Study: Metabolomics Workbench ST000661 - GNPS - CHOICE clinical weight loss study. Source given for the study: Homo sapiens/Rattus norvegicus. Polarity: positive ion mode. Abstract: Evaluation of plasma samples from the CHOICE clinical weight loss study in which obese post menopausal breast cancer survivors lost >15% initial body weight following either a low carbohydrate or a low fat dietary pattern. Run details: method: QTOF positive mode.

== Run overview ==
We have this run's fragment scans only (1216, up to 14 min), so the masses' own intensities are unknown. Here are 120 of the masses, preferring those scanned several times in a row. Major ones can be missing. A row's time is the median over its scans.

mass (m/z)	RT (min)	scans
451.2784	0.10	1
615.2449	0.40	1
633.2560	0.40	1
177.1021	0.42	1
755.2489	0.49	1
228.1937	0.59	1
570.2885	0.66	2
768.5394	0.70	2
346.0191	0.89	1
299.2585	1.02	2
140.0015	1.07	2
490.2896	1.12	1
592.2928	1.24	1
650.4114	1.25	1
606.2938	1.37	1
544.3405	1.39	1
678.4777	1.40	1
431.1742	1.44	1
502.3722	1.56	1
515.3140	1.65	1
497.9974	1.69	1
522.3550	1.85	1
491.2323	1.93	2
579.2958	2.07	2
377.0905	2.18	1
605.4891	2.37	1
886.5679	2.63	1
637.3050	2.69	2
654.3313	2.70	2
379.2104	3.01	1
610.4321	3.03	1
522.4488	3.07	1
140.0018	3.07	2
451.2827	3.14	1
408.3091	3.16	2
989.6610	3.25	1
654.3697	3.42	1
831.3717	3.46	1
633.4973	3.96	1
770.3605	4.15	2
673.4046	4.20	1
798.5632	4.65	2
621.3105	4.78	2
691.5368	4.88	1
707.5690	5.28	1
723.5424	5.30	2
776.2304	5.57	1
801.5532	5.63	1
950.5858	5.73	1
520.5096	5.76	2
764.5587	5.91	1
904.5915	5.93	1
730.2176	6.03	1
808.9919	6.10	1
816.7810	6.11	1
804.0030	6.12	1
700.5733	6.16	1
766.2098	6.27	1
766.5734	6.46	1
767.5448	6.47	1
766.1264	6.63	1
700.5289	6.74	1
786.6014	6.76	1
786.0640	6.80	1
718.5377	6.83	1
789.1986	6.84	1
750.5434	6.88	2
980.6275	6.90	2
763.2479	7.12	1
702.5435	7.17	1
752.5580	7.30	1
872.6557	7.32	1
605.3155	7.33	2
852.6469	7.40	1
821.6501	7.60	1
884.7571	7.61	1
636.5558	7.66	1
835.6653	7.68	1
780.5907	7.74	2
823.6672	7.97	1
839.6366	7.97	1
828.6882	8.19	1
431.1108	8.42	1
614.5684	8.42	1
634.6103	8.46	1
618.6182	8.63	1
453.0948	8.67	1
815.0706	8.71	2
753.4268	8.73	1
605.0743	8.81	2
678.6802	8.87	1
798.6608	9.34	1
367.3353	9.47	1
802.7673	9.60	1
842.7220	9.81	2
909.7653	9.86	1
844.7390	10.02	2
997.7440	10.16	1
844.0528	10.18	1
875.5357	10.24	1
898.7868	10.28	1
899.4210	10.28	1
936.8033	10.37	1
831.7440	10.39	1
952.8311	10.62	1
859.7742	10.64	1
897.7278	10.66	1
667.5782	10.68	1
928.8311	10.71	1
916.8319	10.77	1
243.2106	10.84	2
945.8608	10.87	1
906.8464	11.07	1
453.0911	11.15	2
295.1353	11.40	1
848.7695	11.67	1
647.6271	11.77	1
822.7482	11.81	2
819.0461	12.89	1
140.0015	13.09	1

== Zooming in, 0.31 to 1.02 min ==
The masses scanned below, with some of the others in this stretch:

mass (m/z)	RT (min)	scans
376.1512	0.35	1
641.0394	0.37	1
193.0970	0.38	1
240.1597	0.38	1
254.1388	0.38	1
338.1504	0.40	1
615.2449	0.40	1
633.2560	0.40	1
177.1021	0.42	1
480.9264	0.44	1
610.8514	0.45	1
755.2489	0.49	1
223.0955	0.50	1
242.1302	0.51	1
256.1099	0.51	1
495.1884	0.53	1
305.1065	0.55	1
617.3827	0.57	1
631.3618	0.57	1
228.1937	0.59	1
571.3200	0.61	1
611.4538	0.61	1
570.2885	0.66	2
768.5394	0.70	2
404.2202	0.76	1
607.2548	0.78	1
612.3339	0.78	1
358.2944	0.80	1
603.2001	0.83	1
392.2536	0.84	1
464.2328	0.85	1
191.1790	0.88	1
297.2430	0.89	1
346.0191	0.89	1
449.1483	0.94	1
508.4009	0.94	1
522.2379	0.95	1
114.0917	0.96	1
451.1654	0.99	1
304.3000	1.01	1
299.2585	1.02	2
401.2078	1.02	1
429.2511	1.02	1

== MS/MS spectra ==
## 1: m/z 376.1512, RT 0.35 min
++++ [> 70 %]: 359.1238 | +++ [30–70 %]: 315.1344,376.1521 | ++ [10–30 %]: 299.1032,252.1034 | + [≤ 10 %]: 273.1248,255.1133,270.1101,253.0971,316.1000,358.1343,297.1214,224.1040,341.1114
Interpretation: Candidate ion formulas, none certain: C18H22N3O6+, score 0.67. Top candidate: [M+H]+ of C18H21N3O6. Under C18H22N3O6+: fragments: 359.1238 C18H19N2O6+, 315.1344 C17H19N2O4+, 299.1032 C16H15N2O4+, 273.1248 C15H17N2O3+, 270.1101 C11H16N3O5+, 255.1133 C15H15N2O2+, 253.0971 C15H13N2O2+, 252.1034 C16H14NO2+, 224.1040 C10H14N3O3+.

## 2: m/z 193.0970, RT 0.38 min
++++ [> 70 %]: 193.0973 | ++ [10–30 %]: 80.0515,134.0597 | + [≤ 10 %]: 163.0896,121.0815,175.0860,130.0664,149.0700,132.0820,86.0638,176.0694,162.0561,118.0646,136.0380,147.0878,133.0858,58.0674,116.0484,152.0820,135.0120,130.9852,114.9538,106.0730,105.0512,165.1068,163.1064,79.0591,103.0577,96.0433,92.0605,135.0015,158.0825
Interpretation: Tentatively 3-Hydroxycotinine, CN1C(=O)C(O)CC1c1cccnc1 (C10H12N2O2, [M+H]+).

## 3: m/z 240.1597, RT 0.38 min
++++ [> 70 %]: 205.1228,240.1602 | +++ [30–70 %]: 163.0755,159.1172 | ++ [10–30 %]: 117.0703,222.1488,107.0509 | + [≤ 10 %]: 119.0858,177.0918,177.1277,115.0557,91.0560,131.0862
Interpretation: Composition C13H22NO3+; not identified further.
Assigned peaks:
- m/z 117.0703 C9H9+
- m/z 119.0858 C9H11+
- m/z 131.0862 C10H11+
- m/z 159.1172 C12H15+
- m/z 163.0755 C10H11O2+
- m/z 177.0918 C11H13O2+
- m/z 177.1277 C12H17O+
- m/z 205.1228 C13H17O2+
- m/z 222.1488 C13H20NO2+
- m/z 240.1602 C13H22NO3+ precursor

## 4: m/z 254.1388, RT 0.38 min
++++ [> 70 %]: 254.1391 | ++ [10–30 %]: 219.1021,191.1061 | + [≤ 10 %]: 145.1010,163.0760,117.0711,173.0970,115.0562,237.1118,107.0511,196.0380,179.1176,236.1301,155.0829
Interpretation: Ibuprofen carboxy acid, CC(Cc1ccc(C(C)C(=O)O)cc1)C(=O)O; C13H16O4, [M+NH4]+. No standard was run. Likely class: Phenylpropanoic acids.
Assigned peaks:
- m/z 145.1010 C11H13+
- m/z 163.0760 C10H11O2+
- m/z 173.0970 C12H13O+
- m/z 191.1061 C12H15O2+
- m/z 219.1021 C13H15O3+
- m/z 237.1118 C13H17O4+
- m/z 254.1391 C13H20NO4+ precursor
Candidates for C13H16O4 [M+NH4]+, with the chance of each:
- Ibuprofen carboxy acid, CC(Cc1ccc(C(C)C(=O)O)cc1)C(=O)O, p=0.98
- not listed, p=0.02

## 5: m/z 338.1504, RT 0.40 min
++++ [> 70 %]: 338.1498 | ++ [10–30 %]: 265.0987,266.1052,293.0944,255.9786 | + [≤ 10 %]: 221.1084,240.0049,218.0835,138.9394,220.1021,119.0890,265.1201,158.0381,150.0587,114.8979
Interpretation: Candidate ion formulas, none certain: C16H21FN3O4+, score 0.90. Top candidate: [M+H]+ of C16H20FN3O4. Under C16H21FN3O4+: fragment formulas: 293.0944 C14H14FN2O4+, 265.1201 C13H17N2O4+, 265.0987 C13H14FN2O3+, 218.0835 C9H13FNO4+. Mass differences fit C2H7N to 293.0944.

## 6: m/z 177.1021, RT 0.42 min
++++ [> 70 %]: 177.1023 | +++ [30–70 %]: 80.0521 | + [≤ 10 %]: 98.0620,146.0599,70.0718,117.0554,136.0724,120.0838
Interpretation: Ion formula probably C10H13N2O+. This spectrum alone may not be enough to confirm it.

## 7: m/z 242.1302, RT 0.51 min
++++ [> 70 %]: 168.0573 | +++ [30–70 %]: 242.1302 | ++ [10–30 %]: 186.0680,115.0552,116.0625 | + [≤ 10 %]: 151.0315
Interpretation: threo-Dihydrobupropion, CC(NC(C)(C)C)C(O)c1cccc(Cl)c1; C13H20ClNO, [M+H]+. No standard was run.
Assigned peaks:
- m/z 115.0552 C9H7+
- m/z 116.0625 C9H8+•
- m/z 168.0573 C9H11ClN+
- m/z 186.0680 C9H13ClNO+ (*NC(C)C(O)c1cccc(Cl)c1)
- m/z 242.1302 C13H21ClNO+ precursor
Candidates for C13H20ClNO [M+H]+, with the chance of each:
- threo-Dihydrobupropion, CC(NC(C)(C)C)C(O)c1cccc(Cl)c1, p=0.93
- not listed, p=0.07

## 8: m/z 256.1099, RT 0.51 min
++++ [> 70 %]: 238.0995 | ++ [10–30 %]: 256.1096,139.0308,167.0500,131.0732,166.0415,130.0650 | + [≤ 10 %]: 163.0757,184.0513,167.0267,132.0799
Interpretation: [M+H]+, C13H18ClNO2, CC1NC(C)(C)COC1(O)c1cccc(Cl)c1, Radafaxine [level 2] Could also be hydroxybupropion (CC(NC(C)(C)CO)C(=O)c1cccc(Cl)c1). (Organoheterocyclic compounds / Oxazinanes).
Assigned peaks:
- m/z 130.0650 C9H8N+
- m/z 131.0732 C9H9N+•
- m/z 139.0308 C8H8Cl+
- m/z 166.0415 C9H9ClN+
- m/z 167.0267 C9H8ClO+
- m/z 167.0500 C9H10ClN+•
- m/z 238.0995 C13H17ClNO+
- m/z 256.1096 C13H19ClNO2+ precursor

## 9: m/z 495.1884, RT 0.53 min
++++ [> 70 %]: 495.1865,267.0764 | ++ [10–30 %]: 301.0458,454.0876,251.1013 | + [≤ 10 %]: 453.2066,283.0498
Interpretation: Candidate ion formulas, none certain: C22H28FN4O8+, score 0.10.

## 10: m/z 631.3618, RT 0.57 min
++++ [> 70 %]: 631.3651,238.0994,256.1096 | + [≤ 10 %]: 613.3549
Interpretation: Candidate ion formulas, none certain: C39H51O7+, score 0.75. Top candidate: [M+H]+ of C39H50O7.

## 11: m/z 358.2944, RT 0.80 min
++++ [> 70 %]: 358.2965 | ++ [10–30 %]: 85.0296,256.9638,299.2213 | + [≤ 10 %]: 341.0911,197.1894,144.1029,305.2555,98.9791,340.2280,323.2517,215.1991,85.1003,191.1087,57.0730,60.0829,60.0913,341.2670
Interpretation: [M+H]+ of CAR 13:0, C20H39NO4 (rule-based lipid annotation).
Assigned peaks:
- m/z 144.1029 C7H14NO2+
- m/z 197.1894 C13H25O+
- m/z 299.2213 C17H31O4+
- m/z 358.2965 C20H40NO4+ precursor

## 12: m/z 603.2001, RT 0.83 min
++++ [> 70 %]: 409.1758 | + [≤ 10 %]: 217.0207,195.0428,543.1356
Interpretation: Candidate ion formulas, none certain: C23H36N2NaO15+, score 0.12.

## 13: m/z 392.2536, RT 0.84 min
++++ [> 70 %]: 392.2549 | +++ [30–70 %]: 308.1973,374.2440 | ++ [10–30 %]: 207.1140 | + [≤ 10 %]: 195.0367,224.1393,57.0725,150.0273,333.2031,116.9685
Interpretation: Likely formula C21H33N3O4 ([M+H]+, ion C21H34N3O4+). Likely class: Benzene and substituted derivatives.
Assigned peaks:
- m/z 207.1140 C11H15N2O2+
- m/z 224.1393 C11H18N3O2+
- m/z 308.1973 C16H26N3O3+
- m/z 374.2440 C21H32N3O3+
- m/z 392.2549 C21H34N3O4+ precursor
Candidates for C21H33N3O4 [M+H]+, with the chance of each:
- CC(C)(C)C(=O)Nc1cc(NC(=O)C(C)(C)C)c(O)c(NC(=O)C(C)(C)C)c1 (in silico), p=0.04
- CC(C)CC(=O)Nc1cc(NC(=O)CC(C)C)c(O)c(NC(=O)CC(C)C)c1 (in silico), p=0.04
- CCCCC(=O)Nc1cc(NC(=O)CCCC)c(O)c(NC(=O)CCCC)c1 (in silico), p=0.03
- not listed, p=0.89

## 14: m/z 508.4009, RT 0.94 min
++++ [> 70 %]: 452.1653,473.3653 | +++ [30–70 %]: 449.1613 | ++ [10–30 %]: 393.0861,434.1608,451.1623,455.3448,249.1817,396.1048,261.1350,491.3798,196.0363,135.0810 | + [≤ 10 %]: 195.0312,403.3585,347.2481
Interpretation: Mass differences fit H2O + NH3 to 473.3653. Low-mass fragments fit 135.0810 C9H11O+.

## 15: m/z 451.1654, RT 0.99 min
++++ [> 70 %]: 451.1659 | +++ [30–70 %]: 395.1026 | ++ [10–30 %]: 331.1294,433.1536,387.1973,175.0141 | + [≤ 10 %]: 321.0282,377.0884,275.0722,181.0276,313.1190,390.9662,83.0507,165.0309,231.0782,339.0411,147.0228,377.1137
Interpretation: Precursor ion composition C18H21F2N8O4+; no structure assigned.
Assigned peaks:
- m/z 165.0309 C4H6FN2O4+
- m/z 331.1294 C10H16FN8O4+
- m/z 339.0411 C10H5F2N8O4+
- m/z 377.1137 C14H14FN8O4+
- m/z 395.1026 C14H13F2N8O4+
- m/z 433.1536 C18H19F2N8O3+
- m/z 451.1659 C18H21F2N8O4+ precursor

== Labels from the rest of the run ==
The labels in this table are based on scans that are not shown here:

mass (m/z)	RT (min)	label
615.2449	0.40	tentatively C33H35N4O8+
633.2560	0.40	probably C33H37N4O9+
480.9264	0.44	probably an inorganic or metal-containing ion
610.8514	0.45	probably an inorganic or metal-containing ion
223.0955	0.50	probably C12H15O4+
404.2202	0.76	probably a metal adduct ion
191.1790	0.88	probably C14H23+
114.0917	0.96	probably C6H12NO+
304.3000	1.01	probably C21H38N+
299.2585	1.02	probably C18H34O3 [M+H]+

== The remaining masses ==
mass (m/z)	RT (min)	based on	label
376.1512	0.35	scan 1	unassigned
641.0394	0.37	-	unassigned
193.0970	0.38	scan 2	tentatively 3-Hydroxycotinine, C10H12N2O2 [M+H]+
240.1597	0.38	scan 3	C13H22NO3+
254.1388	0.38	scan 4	Ibuprofen carboxy acid, C13H16O4 [M+NH4]+
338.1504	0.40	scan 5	unassigned
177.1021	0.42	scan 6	tentatively C10H13N2O+
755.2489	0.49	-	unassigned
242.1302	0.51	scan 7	threo-Dihydrobupropion, C13H20ClNO [M+H]+
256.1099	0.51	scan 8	putatively Radafaxine or an isomer, C13H18ClNO2 [M+H]+
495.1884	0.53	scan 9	unassigned
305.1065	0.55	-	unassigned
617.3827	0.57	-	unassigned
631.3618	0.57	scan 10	unassigned
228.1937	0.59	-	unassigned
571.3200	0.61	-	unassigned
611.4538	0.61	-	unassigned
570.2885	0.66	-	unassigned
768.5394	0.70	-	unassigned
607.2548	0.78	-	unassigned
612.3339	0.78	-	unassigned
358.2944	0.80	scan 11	CAR 13:0, C20H39NO4 [M+H]+
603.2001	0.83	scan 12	unassigned
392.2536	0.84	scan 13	probably C21H33N3O4 [M+H]+
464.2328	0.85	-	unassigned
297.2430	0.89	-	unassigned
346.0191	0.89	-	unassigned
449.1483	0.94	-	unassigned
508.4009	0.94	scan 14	unassigned
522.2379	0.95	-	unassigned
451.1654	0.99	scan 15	C18H21F2N8O4+
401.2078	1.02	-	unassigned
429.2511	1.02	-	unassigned